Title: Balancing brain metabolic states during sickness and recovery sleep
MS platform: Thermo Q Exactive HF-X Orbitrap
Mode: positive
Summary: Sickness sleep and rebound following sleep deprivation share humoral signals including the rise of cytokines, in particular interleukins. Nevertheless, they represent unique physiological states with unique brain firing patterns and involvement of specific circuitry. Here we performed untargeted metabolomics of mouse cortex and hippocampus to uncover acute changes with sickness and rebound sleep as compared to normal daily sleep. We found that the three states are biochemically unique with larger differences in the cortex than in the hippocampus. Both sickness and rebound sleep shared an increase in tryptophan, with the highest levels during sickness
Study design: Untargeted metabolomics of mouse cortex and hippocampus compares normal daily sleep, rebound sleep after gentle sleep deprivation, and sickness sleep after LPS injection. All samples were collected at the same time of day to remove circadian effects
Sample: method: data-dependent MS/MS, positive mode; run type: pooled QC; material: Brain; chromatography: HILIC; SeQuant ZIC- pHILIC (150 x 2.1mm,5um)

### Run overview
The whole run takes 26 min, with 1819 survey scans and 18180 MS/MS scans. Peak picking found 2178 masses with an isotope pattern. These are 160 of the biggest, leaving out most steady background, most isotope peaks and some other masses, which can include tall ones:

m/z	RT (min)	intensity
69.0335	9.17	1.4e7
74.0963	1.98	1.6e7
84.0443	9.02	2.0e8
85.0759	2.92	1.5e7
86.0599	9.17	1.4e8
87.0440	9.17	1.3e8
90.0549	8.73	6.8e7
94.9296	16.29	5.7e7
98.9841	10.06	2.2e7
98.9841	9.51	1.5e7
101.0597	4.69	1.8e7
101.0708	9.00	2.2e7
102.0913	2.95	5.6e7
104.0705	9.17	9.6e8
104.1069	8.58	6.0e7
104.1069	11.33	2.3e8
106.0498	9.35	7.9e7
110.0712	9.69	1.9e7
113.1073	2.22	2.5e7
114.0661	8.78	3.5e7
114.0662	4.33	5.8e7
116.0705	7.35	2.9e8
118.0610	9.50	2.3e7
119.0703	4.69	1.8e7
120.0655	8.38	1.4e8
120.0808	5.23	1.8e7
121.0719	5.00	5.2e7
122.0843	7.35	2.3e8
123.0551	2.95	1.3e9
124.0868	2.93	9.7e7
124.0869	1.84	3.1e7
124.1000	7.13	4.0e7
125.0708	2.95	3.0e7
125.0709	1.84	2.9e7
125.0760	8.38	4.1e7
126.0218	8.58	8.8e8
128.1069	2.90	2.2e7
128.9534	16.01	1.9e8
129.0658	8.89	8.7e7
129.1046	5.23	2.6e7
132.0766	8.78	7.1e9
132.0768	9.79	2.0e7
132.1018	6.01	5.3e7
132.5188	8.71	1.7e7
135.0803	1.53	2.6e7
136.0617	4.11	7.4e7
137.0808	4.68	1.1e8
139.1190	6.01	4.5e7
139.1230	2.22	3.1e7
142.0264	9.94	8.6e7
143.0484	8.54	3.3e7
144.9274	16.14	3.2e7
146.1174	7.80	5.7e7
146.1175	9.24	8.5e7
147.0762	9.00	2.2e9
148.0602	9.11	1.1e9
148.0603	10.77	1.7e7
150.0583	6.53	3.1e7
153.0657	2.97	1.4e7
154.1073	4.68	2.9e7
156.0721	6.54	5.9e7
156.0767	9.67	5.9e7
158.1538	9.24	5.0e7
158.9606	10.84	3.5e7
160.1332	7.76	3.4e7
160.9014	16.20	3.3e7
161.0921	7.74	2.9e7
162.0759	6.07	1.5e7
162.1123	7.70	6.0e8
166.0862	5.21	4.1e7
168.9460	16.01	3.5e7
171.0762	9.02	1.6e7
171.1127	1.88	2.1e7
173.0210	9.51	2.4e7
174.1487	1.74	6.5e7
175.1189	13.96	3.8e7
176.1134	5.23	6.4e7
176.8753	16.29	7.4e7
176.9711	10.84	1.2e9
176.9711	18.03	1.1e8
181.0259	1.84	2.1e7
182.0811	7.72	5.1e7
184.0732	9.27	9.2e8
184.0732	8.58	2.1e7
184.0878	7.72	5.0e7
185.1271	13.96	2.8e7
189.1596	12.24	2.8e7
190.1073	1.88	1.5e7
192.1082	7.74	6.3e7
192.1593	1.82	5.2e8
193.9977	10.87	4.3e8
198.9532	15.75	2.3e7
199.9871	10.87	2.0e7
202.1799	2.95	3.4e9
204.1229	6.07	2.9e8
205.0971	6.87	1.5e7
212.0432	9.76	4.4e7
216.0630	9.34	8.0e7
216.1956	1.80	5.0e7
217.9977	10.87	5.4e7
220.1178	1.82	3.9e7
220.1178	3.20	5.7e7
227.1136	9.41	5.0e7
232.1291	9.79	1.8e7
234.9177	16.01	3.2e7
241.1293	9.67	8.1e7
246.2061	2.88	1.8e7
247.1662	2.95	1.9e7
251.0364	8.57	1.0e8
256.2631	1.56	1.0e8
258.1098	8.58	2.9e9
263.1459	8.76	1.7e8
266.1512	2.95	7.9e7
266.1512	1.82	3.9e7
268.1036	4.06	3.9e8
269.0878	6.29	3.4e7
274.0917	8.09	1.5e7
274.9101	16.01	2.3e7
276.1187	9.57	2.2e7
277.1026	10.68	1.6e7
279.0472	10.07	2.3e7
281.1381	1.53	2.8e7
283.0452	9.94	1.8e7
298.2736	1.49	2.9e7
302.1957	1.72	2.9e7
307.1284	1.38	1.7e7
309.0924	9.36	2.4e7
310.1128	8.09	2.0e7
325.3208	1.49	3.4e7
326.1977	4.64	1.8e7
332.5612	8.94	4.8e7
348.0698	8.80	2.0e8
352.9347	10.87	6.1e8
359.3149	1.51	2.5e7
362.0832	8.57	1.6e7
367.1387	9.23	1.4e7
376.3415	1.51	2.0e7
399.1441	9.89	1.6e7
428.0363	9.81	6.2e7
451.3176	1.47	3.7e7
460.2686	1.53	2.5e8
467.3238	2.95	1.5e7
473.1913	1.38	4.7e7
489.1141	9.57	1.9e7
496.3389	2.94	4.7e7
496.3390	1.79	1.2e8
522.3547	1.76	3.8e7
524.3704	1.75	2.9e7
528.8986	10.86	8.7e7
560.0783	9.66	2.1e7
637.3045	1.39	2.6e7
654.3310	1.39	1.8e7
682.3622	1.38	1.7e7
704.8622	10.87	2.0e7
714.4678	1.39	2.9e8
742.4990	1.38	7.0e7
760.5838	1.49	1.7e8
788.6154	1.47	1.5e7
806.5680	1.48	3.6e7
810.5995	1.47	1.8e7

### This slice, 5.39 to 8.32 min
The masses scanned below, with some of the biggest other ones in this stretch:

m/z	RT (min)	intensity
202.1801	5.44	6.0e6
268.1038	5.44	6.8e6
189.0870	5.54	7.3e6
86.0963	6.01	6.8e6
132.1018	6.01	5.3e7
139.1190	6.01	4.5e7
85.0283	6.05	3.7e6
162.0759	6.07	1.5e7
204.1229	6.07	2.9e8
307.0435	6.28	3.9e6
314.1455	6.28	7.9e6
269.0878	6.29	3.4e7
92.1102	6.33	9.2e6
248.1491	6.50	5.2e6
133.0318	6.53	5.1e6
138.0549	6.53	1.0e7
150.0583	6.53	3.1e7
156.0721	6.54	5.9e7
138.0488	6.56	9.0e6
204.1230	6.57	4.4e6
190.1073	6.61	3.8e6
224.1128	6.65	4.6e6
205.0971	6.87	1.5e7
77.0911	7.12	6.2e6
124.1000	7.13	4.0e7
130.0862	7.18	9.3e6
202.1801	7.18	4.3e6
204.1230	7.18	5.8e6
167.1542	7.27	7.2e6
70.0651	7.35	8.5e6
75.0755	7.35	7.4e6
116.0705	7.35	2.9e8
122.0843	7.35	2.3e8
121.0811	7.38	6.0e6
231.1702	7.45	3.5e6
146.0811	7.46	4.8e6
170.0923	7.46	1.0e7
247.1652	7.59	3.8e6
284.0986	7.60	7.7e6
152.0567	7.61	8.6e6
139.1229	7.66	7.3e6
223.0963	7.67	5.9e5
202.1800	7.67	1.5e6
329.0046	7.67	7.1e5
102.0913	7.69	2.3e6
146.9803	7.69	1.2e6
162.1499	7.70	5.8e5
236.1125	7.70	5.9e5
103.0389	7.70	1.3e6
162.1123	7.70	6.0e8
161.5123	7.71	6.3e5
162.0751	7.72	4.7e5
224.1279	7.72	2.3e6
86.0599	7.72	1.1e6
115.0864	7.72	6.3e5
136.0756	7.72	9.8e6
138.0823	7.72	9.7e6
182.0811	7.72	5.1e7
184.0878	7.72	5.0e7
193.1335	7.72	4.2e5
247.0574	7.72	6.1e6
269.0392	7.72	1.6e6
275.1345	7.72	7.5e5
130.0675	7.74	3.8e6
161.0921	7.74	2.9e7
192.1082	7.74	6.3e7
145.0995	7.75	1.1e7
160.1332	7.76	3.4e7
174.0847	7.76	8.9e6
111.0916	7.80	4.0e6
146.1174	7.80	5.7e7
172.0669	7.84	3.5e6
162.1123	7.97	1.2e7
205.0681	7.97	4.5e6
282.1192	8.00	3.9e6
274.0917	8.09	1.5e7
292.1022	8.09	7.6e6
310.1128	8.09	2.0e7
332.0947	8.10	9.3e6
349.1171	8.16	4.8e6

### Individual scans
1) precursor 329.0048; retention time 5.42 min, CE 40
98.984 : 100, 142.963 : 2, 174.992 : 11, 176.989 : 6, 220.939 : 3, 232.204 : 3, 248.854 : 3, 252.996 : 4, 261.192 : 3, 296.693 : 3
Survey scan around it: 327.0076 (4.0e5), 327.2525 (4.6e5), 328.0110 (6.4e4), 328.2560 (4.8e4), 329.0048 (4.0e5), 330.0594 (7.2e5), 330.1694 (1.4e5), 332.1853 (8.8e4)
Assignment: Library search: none. Formula candidates: C6H11N4O8P2+ 0.16.

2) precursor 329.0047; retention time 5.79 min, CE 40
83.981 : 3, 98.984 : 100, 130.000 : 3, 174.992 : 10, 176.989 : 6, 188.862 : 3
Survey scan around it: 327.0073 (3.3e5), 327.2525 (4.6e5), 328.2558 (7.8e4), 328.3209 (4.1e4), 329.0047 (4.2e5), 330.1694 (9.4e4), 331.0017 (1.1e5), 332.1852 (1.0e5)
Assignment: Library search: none. Formula candidates: C6H11N4O8P2+ 0.12.

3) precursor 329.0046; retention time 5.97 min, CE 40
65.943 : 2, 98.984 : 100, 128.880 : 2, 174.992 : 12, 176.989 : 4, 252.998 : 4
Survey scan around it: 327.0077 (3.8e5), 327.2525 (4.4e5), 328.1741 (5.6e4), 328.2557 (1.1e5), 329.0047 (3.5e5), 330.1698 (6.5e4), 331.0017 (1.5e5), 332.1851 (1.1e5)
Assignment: Ion formula probably C9H19Cl3O4P+. What was isolated is the M+2 isotope of that ion.

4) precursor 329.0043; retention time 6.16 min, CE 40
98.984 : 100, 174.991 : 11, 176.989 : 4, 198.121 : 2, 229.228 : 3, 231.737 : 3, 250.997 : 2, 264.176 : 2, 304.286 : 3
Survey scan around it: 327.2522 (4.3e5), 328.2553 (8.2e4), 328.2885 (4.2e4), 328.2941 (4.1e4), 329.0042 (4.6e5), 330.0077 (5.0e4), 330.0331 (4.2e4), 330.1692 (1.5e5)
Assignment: C10H14KN2O4S2+; most likely C10H14N2O4S2 as [M+K]+. No structure assigned. Likely class: Benzene and substituted derivatives.
Assigned peaks:
- 174.991: C6H4KN2O2+ (C4H10O2S2 lost)
- 98.984: C2H4KO2+

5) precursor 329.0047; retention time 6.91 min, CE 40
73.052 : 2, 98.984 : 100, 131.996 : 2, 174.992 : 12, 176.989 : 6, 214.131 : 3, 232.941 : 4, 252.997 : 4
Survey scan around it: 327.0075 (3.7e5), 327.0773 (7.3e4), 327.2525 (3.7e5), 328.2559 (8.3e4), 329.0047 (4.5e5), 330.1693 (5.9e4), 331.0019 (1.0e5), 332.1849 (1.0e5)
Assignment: Composition C9H19Cl3O4P+; not identified further. What was isolated is the M+2 isotope of that ion.

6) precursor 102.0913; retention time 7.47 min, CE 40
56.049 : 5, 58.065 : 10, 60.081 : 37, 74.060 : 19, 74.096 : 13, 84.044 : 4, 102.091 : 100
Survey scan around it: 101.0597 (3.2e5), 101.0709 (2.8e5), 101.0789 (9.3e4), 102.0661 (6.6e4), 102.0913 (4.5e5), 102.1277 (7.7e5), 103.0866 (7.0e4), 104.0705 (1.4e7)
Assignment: Composition C5H12NO+; not identified further. Likely class: Carboxylic acids and derivatives. Possibly formed in the source.
Assigned peaks:
- 102.091: C5H12NO+ (precursor)
- 74.096: C4H12N+ (CO lost)
- 74.060: C3H8NO+ (C2H4 lost)
- 60.081: C3H10N+ (C2H2O lost)
- 58.065: C3H8N+ (C2H4O lost)
- 56.049: C3H6N+ (C2H6O lost)

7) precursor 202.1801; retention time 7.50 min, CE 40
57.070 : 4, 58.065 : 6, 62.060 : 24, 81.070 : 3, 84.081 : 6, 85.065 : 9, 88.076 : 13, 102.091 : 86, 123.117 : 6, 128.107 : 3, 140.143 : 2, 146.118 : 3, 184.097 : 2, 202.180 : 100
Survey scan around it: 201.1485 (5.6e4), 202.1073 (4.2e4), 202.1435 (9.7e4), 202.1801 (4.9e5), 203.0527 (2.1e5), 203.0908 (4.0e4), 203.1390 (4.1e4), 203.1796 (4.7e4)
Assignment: [M+H]+ of 4-Hydroxy-1-(2-hydroxyethyl)-2,2,6,6-tetramethylpiperidine (C11H23NO2); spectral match. CC1(C)CC(O)CC(C)(C)N1CCO.
Assigned peaks:
- 202.180: C11H24NO2+ (precursor)
- 146.118: C7H16NO2+ (C4H8 lost)
- 128.107: C7H14NO+ (C4H10O lost)
- 123.117: C9H15+
- 102.091: C5H12NO+ (C6H12O lost)
- 88.076: C4H10NO+ (C7H14O lost)
- 85.065: C5H9O+ (C6H15NO lost)
- 84.081: C5H10N+ tetrahydropyridinium (piperidine type)
- 81.070: C6H9+
- 62.060: C2H8NO+ (C9H16O lost)
- 58.065: C3H8N+ (C8H16O2 lost)
- 57.070: C4H9+ (C7H15NO2 lost)

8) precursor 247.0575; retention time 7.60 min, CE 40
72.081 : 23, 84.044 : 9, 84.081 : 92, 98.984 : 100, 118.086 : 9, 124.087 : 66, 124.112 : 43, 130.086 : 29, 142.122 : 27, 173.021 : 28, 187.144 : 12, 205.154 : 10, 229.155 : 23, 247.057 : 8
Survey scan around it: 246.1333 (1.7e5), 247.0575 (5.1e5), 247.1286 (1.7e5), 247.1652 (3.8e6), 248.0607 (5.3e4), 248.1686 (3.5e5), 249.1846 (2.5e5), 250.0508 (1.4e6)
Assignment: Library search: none. No formula scored well. Small ions: 130.086 C6H12NO2+, 124.087 C6H10N3+, 118.086 C5H12NO2+, 84.081 C5H10N+, 84.044 C4H6NO+, 72.081 C4H10N+. The spectrum may be mixed.

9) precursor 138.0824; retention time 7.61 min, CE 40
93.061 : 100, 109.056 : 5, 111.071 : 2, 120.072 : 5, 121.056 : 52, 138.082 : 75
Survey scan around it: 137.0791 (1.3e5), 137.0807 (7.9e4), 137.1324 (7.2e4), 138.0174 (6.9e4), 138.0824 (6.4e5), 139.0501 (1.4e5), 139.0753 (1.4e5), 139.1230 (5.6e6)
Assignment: Ion formula probably C8H10NO+. What was isolated is the M+2 isotope of that ion.

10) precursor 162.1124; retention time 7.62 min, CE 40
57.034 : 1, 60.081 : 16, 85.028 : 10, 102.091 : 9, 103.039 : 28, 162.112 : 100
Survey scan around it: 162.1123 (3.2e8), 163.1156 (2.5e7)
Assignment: Composition C7H16NO3+; not identified further.
Assigned peaks:
- 162.112: C7H16NO3+ (precursor)
- 103.039: C4H7O3+ (C3H9N lost)
- 102.091: C5H12NO+ (C2H4O2 lost)
- 85.028: C4H5O2+
- 60.081: C3H10N+ (C4H6O3 lost)

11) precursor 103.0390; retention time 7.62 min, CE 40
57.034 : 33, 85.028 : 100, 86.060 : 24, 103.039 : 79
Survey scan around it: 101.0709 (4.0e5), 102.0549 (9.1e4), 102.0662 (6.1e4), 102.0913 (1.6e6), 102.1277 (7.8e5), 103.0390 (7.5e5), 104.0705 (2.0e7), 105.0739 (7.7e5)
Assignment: Elutes with scan 10, which has this ion among its fragments, so it may be a piece broken off in the ion source. Going by this scan only: Composition C4H7O3+; not identified further. Possibly formed in the source.
Assigned peaks:
- 103.039: C4H7O3+ (precursor)
- 85.028: C4H5O2+ (H2O lost)
- 57.034: C3H5O+ (CH2O2 lost)

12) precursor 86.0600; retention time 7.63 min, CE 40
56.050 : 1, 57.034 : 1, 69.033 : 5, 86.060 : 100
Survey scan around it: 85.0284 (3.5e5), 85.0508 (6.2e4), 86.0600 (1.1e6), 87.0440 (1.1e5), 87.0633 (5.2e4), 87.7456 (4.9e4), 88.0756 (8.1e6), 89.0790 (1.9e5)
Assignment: C4H8NO+; most likely C4H7NO as [M+H]+. No structure assigned.
Assigned peaks:
- 86.060: C4H8NO+ (precursor)
- 69.033: C4H5O+ (NH3 lost)
- 57.034: C3H5O+ (CH3N lost)
- 56.050: C3H6N+ (CH2O lost)
Chance of each structure:
- 2-Pyrrolidinone, OC1=NCCC1 as [M+H]+, p=15%
- gamma-Aminobutyric acid, NCCCC(=O)O as [M+H-H2O]+, p=7%
- other, p=78%

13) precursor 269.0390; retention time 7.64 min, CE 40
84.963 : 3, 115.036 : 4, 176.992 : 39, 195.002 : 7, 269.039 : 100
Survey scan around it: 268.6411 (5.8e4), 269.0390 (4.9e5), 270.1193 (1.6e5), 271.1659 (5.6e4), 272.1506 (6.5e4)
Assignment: Tentatively glycero-3-phospho-(1'-glycerol), O=P(O)(OCC(O)CO)OCC(O)CO (C6H15O8P, [M+Na]+).
Assigned peaks:
- 269.039: C6H15NaO8P+ (precursor)
- 195.002: C3H9NaO6P+ (C3H6O2 lost)
- 176.992: C3H7NaO5P+ (C3H8O3 lost)
- 115.036: C3H8NaO3+ (C3H7O5P lost)
Chance of each structure for C6H15O8P [M+Na]+:
- glycero-3-phospho-(1'-glycerol), O=P(O)(OCC(O)CO)OCC(O)CO, p=51%
- bis(1,3-dihydroxypropan-2-yl) hydrogen phosphate, O=P(O)(OC(CO)CO)OC(CO)CO, p=7%
- O=P(O)(OCC(O)CO)OC(CO)CO, p=4%
- other, p=38%

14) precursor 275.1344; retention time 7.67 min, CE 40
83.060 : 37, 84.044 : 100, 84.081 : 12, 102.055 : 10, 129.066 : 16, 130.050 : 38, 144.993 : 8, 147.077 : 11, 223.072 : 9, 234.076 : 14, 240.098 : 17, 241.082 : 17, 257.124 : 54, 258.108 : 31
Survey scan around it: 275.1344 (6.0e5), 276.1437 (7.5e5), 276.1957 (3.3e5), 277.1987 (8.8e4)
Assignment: C10H19N4O5+; most likely C10H18N4O5 as [M+H]+. No structure assigned. Likely class: Carboxylic acids and derivatives.
Assigned peaks:
- 258.108: C10H16N3O5+ (NH3 lost)
- 257.124: C10H17N4O4+ (H2O lost)
- 240.098: C10H14N3O4+ (H2O + NH3 lost)
- 147.077: C5H11N2O3+ (C5H8N2O2 lost)
- 130.050: C5H8NO3+ (C5H11N3O2 lost)
- 129.066: C5H9N2O2+ (C5H10N2O3 lost)
- 102.055: C4H8NO2+ (C6H11N3O3 lost)
- 84.081: C5H10N+ (C5H9N3O5 lost)
- 84.044: C4H6NO+ (C6H13N3O4 lost)
- 83.060: C4H7N2+ (C6H12N2O5 lost)
Chance of each structure for C10H18N4O5 [M+H]+:
- H-Gln-Gln-OH, NC(=O)CCC(N)C(=O)NC(CCC(N)=O)C(=O)O, p=17%
- Glutaminyl-Gamma-glutamate, NC(=O)CCC(N)C(=O)NC(=O)CCC(N)C(=O)O, p=3%
- other, p=80%

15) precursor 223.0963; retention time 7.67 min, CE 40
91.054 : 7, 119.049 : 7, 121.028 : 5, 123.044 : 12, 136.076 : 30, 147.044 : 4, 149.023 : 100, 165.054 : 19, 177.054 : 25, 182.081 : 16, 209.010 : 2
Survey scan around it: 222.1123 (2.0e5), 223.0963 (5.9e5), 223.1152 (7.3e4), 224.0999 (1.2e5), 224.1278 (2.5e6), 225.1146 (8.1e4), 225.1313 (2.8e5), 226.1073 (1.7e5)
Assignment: Tentatively Diethyl phthalate, CCOC(=O)c1ccccc1C(=O)OCC (C12H14O4, [M+H]+).
Assigned peaks:
- 177.054: C10H9O3+ (C2H6O lost)
- 165.054: C9H9O3+ (C3H6O lost)
- 149.023: C8H5O3+ (C4H10O lost)
- 147.044: C9H7O2+ (C3H8O2 lost)
- 123.044: C7H7O2+ (C5H8O2 lost)
- 121.028: C7H5O2+ (C5H10O2 lost)
- 119.049: C8H7O+ (C4H8O3 lost)
- 91.054: C7H7+ (C5H8O4 lost)
Chance of each structure for C12H14O4 [M+H]+:
- Diethyl phthalate, CCOC(=O)c1ccccc1C(=O)OCC, p=66%
- other, p=34%

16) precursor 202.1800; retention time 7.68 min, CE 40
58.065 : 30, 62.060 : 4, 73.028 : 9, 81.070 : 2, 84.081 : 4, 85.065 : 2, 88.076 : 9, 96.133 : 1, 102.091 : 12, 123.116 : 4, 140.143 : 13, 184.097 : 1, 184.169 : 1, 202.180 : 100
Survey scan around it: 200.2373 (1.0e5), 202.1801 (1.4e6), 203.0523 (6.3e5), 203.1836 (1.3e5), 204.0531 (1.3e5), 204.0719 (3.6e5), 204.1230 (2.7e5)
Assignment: Tentatively 4-Hydroxy-1-(2-hydroxyethyl)-2,2,6,6-tetramethylpiperidine, CC1(C)CC(O)CC(C)(C)N1CCO or a related isomer (C11H23NO2, [M+H]+).
Assigned peaks:
- 202.180: C11H24NO2+ (precursor)
- 140.143: C9H18N+ (C2H6O2 lost)
- 123.116: C9H15+
- 102.091: C5H12NO+ (C6H12O lost)
- 88.076: C4H10NO+ (C7H14O lost)
- 85.065: C5H9O+ (C6H15NO lost)
- 84.081: C5H10N+ (C6H14O2 lost)
- 81.070: C6H9+
- 73.028: C3H5O2+ (C8H19N lost)
- 62.060: C2H8NO+ (C9H16O lost)
- 58.065: C3H8N+ (C8H16O2 lost)
Chance of each structure for C11H23NO2 [M+H]+:
- 4-Hydroxy-1-(2-hydroxyethyl)-2,2,6,6-tetramethylpiperidine, CC1(C)CC(O)CC(C)(C)N1CCO, p=37%
- 1-(1-hydroxyethyl)-2,2,6,6-tetramethylpiperidin-4-ol, CC(O)N1C(C)(C)CC(O)CC1(C)C, p=27%
- other, p=36%

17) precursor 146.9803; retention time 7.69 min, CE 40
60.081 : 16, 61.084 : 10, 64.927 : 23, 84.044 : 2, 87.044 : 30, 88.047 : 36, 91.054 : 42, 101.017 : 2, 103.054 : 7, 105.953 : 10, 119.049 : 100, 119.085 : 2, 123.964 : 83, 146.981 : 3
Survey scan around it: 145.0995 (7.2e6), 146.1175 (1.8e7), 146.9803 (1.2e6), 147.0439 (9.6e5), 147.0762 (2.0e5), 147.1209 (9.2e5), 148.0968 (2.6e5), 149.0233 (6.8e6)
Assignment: Likely inorganic or metal-containing ion. A better scan would help confirm this. The spectrum may be mixed.

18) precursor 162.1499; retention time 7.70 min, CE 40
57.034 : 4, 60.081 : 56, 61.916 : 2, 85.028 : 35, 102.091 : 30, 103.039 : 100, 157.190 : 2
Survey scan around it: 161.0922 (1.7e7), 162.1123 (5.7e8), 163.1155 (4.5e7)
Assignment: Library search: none. No formula scored well. Small ions: 102.091 C5H12NO+, 60.081 C3H10N+. The spectrum may be mixed.

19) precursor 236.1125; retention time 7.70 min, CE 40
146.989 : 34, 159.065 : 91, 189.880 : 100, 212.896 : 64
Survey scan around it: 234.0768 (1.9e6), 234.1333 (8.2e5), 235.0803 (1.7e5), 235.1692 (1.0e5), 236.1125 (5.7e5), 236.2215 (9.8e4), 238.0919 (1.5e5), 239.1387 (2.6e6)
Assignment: Composition C9H18NO6+; not identified further. A better scan would help confirm this.

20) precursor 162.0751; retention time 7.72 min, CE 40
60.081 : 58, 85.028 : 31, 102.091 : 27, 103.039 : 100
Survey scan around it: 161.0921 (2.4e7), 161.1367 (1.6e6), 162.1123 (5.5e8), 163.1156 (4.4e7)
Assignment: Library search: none. No formula scored well. Small ions: 103.039 C4H7O3+, 102.091 C5H12NO+, 85.028 C4H5O2+, 60.081 C3H10N+. The spectrum may be mixed.

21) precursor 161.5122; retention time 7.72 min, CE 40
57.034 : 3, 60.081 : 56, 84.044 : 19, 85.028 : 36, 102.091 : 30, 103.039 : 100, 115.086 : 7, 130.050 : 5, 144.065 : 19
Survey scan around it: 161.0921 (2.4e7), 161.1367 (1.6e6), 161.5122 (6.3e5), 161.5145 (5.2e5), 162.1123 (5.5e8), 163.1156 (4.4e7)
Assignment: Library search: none. No formula scored well. The spectrum may be mixed.

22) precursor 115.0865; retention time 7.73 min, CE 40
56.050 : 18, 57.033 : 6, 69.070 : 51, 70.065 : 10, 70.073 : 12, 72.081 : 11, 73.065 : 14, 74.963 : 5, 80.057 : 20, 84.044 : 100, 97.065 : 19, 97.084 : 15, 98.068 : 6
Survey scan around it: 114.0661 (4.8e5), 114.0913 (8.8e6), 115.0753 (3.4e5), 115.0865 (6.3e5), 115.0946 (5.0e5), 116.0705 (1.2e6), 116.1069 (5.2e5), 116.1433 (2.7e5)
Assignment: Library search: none. Formula candidates: C5H11N2O+ 0.37. Neutral losses: CH5N to 84.044. Small ions: 84.044 C4H6NO+, 73.065 C4H9O+, 72.081 C4H10N+, 70.065 C4H8N+, 69.070 C5H9+, 57.033 C3H5O+, 56.050 C3H6N+. The spectrum may be mixed.

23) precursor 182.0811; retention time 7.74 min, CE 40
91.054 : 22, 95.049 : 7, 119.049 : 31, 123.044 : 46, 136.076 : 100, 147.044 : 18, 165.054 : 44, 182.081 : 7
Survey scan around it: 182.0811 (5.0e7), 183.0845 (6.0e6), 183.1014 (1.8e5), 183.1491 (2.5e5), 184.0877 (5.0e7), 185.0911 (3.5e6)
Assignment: Composition C9H12NO3+; not identified further.
Assigned peaks:
- 182.081: C9H12NO3+ (precursor)
- 165.054: C9H9O3+ (NH3 lost)
- 147.044: C9H7O2+ (H2O + NH3 lost)
- 136.076: C8H10NO+ (CH2O2 lost)
- 123.044: C7H7O2+ (C2H5NO lost)
- 119.049: C8H7O+ (CH5NO2 lost)
- 95.049: C6H7O+ (C3H5NO2 lost)
- 91.054: C7H7+ (C2H5NO3 lost)

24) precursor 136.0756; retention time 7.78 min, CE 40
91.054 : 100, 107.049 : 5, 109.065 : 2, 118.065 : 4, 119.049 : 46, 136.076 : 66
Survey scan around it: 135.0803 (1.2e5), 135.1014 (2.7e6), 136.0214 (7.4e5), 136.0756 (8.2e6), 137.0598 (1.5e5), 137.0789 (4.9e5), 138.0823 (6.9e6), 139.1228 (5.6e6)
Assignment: Comes out with scan 23, whose fragments include this mass, so it may be a piece formed before the scan. From this scan alone: Composition C8H10NO+; not identified further. Possibly formed in the source.
Assigned peaks:
- 136.076: C8H10NO+ (precursor)
- 119.049: C8H7O+ (NH3 lost)
- 118.065: C8H8N+ (H2O lost)
- 107.049: C7H7O+ (CH3N lost)
- 91.054: C7H7+ (CH3NO lost)

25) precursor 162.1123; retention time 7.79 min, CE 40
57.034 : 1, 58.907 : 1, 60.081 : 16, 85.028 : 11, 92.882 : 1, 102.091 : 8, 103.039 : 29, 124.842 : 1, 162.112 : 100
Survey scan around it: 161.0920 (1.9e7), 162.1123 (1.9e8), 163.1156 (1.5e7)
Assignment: Composition C7H16NO3+; not identified further.
Assigned peaks:
- 162.112: C7H16NO3+ (precursor)
- 103.039: C4H7O3+ (C3H9N lost)
- 102.091: C5H12NO+ (C2H4O2 lost)
- 85.028: C4H5O2+
- 60.081: C3H10N+ (C4H6O3 lost)
- 57.034: C3H5O+ (C4H11NO2 lost)

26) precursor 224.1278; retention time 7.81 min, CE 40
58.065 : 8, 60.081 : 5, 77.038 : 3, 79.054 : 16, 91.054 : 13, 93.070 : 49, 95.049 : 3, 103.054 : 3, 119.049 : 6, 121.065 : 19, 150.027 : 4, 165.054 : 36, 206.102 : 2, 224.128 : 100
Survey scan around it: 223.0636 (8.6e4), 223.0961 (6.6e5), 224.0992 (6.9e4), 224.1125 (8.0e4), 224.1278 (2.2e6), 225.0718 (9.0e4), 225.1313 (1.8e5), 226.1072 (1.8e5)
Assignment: Composition C12H18NO3+; not identified further.
Assigned peaks:
- 224.128: C12H18NO3+ (precursor)
- 165.054: C9H9O3+ (C3H9N lost)
- 121.065: C8H9O+ (C4H9NO2 lost)
- 119.049: C8H7O+ (C4H11NO2 lost)
- 103.054: C8H7+ (C4H11NO3 lost)
- 95.049: C6H7O+ (C6H11NO2 lost)
- 93.070: C7H9+ (C5H9NO3 lost)
- 91.054: C7H7+ (C5H11NO3 lost)
- 79.054: C6H7+ (C6H11NO3 lost)
- 77.038: C6H5+ (C6H13NO3 lost)
- 60.081: C3H10N+ (C9H8O3 lost)
- 58.065: C3H8N+ (C9H10O3 lost)
Chance of each structure for C12H18NO3 [M]+:
- tyrosine betaine, C[N+](C)(C)C(Cc1ccc(O)cc1)C(=O)O, p=10%
- C[N+](C)(C)CC(OC(=O)O)c1ccccc1 (in silico), p=5%
- other, p=85%

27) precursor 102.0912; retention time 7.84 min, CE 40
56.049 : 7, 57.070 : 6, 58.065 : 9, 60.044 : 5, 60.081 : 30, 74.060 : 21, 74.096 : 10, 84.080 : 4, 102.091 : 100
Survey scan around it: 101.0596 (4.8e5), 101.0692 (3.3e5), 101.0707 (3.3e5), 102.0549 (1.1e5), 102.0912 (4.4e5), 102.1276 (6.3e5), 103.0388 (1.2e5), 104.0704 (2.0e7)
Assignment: This mass peaks at the same time as that of scan 10, whose fragments include this mass, so it may be a piece formed before the scan. Going by this scan only: Composition C5H12NO+; not identified further. Likely class: Carboxylic acids and derivatives. Possibly formed in the source.
Assigned peaks:
- 102.091: C5H12NO+ (precursor)
- 84.080: C5H10N+ (H2O lost)
- 74.096: C4H12N+ (CO lost)
- 74.060: C3H8NO+ (C2H4 lost)
- 60.081: C3H10N+ (C2H2O lost)
- 60.044: C2H6NO+ (C3H6 lost)
- 58.065: C3H8N+ (C2H4O lost)
- 57.070: C4H9+ (CH3NO lost)
- 56.049: C3H6N+ (C2H6O lost)

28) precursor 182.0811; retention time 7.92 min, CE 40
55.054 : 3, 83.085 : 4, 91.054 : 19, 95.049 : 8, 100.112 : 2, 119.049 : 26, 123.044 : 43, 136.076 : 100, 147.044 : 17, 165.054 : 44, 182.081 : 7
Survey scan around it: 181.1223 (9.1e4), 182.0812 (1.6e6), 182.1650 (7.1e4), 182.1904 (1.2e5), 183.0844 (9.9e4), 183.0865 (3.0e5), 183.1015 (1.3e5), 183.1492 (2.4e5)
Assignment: Putatively Tyrosine (C9H11NO3, [M+H]+): Oc1ccc(CC(N)C(=O)O)cc1.
Assigned peaks:
- 182.081: C9H12NO3+ (precursor)
- 165.054: C9H9O3+ (NH3 lost)
- 147.044: C9H7O2+ (H2O + NH3 lost)
- 136.076: C8H10NO+ (CH2O2 lost)
- 123.044: C7H7O2+ (C2H5NO lost)
- 119.049: C8H7O+ (CH5NO2 lost)
- 95.049: C6H7O+ (C3H5NO2 lost)
- 91.054: C7H7+ (C2H5NO3 lost)

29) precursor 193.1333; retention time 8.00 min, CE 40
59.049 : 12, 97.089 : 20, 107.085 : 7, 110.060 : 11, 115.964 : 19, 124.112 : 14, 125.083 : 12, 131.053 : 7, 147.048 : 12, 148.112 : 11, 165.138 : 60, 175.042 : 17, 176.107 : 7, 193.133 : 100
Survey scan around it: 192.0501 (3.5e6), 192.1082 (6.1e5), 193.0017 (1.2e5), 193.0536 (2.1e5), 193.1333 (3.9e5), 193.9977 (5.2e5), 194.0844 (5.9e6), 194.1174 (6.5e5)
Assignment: Composition C11H17N2O+; not identified further.
Assigned peaks:
- 193.133: C11H17N2O+ (precursor)
- 176.107: C11H14NO+ (NH3 lost)
- 165.138: C10H17N2+ (CO lost)
- 148.112: C10H14N+ (CH3NO lost)
- 124.112: C8H14N+ (C3H3NO lost)
- 110.060: C6H8NO+ (C5H9N lost)
- 107.085: C8H11+ (C3H6N2O lost)
- 59.049: C3H7O+ (C8H10N2 lost)

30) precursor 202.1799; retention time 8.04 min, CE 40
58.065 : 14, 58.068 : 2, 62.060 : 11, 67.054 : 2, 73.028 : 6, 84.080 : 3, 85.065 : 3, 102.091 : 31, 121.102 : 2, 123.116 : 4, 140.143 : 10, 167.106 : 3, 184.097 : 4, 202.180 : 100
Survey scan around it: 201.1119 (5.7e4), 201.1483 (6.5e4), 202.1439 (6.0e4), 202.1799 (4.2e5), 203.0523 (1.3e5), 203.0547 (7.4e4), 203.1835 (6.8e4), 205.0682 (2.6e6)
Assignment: C11H24NO2+; most likely C11H23NO2 as [M+H]+. No structure assigned.
Assigned peaks:
- 202.180: C11H24NO2+ (precursor)
- 140.143: C9H18N+ (C2H6O2 lost)
- 123.116: C9H15+
- 121.102: C9H13+
- 102.091: C5H12NO+ (C6H12O lost)
- 85.065: C5H9O+ (C6H15NO lost)
- 84.080: C5H10N+ (C6H14O2 lost)
- 73.028: C3H5O2+ (C8H19N lost)
- 67.054: C5H7+
- 62.060: C2H8NO+ (C9H16O lost)
- 58.065: C3H8N+ (C8H16O2 lost)
Chance of each structure for C11H23NO2 [M+H]+:
- 4-Hydroxy-1-(2-hydroxyethyl)-2,2,6,6-tetramethylpiperidine, CC1(C)CC(O)CC(C)(C)N1CCO, p=36%
- 1-(1-hydroxyethyl)-2,2,6,6-tetramethylpiperidin-4-ol, CC(O)N1C(C)(C)CC(O)CC1(C)C, p=27%
- other, p=37%

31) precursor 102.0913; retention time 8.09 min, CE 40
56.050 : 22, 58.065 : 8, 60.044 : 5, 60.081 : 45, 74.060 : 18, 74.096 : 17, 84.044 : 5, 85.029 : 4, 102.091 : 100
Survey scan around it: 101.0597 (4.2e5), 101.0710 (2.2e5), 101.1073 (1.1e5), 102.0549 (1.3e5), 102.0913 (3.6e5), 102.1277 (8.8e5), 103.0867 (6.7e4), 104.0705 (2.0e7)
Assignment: This mass peaks at the same time as that of scan 10, which has this ion among its fragments, so it may be a piece formed before the scan. From this scan alone: Composition C5H12NO+; not identified further. Possibly formed in the source.
Assigned peaks:
- 102.091: C5H12NO+ (precursor)
- 74.096: C4H12N+ (CO lost)
- 74.060: C3H8NO+ (C2H4 lost)
- 60.081: C3H10N+ (C2H2O lost)
- 60.044: C2H6NO+ (C3H6 lost)
- 58.065: C3H8N+ (C2H4O lost)
- 56.050: C3H6N+ (C2H6O lost)

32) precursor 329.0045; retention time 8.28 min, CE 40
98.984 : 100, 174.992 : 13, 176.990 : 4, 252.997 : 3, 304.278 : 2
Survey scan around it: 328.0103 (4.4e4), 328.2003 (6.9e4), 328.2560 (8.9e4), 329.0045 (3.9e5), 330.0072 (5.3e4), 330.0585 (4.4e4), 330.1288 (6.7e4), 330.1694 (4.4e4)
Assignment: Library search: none. Formula candidates: C6H11N4O8P2+ 0.14.

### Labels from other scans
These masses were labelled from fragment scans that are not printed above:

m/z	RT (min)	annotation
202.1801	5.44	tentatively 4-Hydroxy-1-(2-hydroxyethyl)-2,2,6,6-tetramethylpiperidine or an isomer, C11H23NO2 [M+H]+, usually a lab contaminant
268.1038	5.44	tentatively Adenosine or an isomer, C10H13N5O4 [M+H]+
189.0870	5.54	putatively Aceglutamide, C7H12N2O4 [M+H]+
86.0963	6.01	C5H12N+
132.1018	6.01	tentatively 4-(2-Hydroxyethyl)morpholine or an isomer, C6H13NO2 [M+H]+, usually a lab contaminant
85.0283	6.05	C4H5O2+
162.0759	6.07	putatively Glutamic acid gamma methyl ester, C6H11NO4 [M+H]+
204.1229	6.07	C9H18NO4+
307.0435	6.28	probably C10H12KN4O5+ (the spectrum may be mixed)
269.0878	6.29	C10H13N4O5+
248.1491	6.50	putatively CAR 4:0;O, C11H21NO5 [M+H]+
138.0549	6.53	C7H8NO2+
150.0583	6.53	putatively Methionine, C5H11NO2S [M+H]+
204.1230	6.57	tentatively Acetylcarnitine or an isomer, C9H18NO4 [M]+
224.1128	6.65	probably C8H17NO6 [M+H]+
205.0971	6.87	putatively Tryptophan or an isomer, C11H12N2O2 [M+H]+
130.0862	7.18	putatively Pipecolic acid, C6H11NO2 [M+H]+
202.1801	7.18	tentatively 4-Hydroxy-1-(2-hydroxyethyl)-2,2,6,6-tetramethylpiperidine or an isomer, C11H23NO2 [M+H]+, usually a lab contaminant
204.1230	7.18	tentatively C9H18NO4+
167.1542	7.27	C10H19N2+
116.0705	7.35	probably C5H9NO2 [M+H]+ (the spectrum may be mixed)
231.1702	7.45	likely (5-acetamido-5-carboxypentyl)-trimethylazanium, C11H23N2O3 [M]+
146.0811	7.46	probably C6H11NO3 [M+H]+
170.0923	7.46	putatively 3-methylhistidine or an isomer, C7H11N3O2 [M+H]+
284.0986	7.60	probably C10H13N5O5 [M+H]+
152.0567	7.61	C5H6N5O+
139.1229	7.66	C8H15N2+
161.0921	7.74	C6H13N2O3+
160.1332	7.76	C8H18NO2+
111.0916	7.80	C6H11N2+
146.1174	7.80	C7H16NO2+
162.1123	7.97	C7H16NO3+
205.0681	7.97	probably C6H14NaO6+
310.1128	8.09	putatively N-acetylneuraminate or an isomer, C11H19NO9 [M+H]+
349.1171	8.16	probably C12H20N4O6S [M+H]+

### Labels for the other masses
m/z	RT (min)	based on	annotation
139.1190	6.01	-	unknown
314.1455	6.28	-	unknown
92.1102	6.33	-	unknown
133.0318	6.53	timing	probably [M+H-NH3]+ of the molecule that gives 150.0583 (putatively Methionine)
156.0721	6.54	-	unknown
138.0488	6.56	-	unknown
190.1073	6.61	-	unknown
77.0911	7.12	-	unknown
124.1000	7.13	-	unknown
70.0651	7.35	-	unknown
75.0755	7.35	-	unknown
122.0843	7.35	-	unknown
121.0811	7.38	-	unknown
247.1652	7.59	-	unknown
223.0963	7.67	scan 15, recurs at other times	tentatively Diethyl phthalate, C12H14O4 [M+H]+, usually a lab contaminant (perhaps background, or a peak's tail)
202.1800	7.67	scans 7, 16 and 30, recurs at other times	putatively 4-Hydroxy-1-(2-hydroxyethyl)-2,2,6,6-tetramethylpiperidine, C11H23NO2 [M+H]+, usually a lab contaminant (perhaps background, or a peak's tail)
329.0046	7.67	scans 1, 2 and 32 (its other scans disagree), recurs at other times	unknown (perhaps background, or a peak's tail)
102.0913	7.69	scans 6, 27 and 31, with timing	C5H12NO+, probably an in-source fragment of the molecule that gives 162.1123 (C7H16NO3+)
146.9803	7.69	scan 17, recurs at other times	probably an inorganic or metal-containing ion (perhaps background, or a peak's tail)
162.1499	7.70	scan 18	unknown
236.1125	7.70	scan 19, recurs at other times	probably C9H18NO6+ (perhaps background, or a peak's tail)
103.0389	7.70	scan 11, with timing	C4H7O3+, probably an in-source fragment of the molecule that gives 162.1123 (C7H16NO3+)
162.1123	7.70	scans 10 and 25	C7H16NO3+
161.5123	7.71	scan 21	unknown
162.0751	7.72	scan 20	unknown
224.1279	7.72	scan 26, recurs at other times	C12H18NO3+ (perhaps background, or a peak's tail)
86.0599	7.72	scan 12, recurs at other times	probably C4H7NO [M+H]+ (perhaps background, or a peak's tail)
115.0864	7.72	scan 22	unknown
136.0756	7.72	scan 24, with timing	C8H10NO+, probably an in-source fragment of the molecule that gives 182.0811 (putatively Tyrosine)
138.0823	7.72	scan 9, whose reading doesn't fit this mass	unknown
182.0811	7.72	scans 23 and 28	putatively Tyrosine, C9H11NO3 [M+H]+
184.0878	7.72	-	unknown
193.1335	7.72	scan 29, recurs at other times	C11H17N2O+ (perhaps background, or a peak's tail)
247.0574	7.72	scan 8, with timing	probably [M+H]+ of the molecule that gives 269.0392 (tentatively glycero-3-phospho-(1'-glycerol))
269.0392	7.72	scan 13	tentatively glycero-3-phospho-(1'-glycerol), C6H15O8P [M+Na]+
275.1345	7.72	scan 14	probably C10H18N4O5 [M+H]+
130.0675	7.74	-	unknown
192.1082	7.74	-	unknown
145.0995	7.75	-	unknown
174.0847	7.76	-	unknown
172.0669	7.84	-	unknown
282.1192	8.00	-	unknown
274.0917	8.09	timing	probably [M+H-2H2O]+ of the molecule that gives 310.1128 (putatively N-acetylneuraminate or an isomer)
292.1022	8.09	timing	probably [M+H-H2O]+ of the molecule that gives 310.1128 (putatively N-acetylneuraminate or an isomer)
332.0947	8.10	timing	probably [M+Na]+ of the molecule that gives 310.1128 (putatively N-acetylneuraminate or an isomer)

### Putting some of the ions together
- At 6.53 min, 2 masses probably come from one molecule, putatively Methionine (C5H11NO2S): 150.0583 [M+H]+ and 133.0318 [M+H-NH3]+.
- At 7.72 min, 2 masses probably come from one molecule, putatively Tyrosine (C9H11NO3): 182.0811 [M+H]+ and 136.0756 fragment.
- At 7.72 min, 2 masses probably come from one molecule, tentatively glycero-3-phospho-(1'-glycerol) (C6H15O8P): 269.0392 [M+Na]+ and 247.0574 [M+H]+.
- At 8.09 min, 4 masses probably come from one molecule, putatively N-acetylneuraminate or an isomer (C11H19NO9): 310.1128 [M+H]+, 332.0947 [M+Na]+, 292.1022 [M+H-H2O]+ and 274.0917 [M+H-2H2O]+.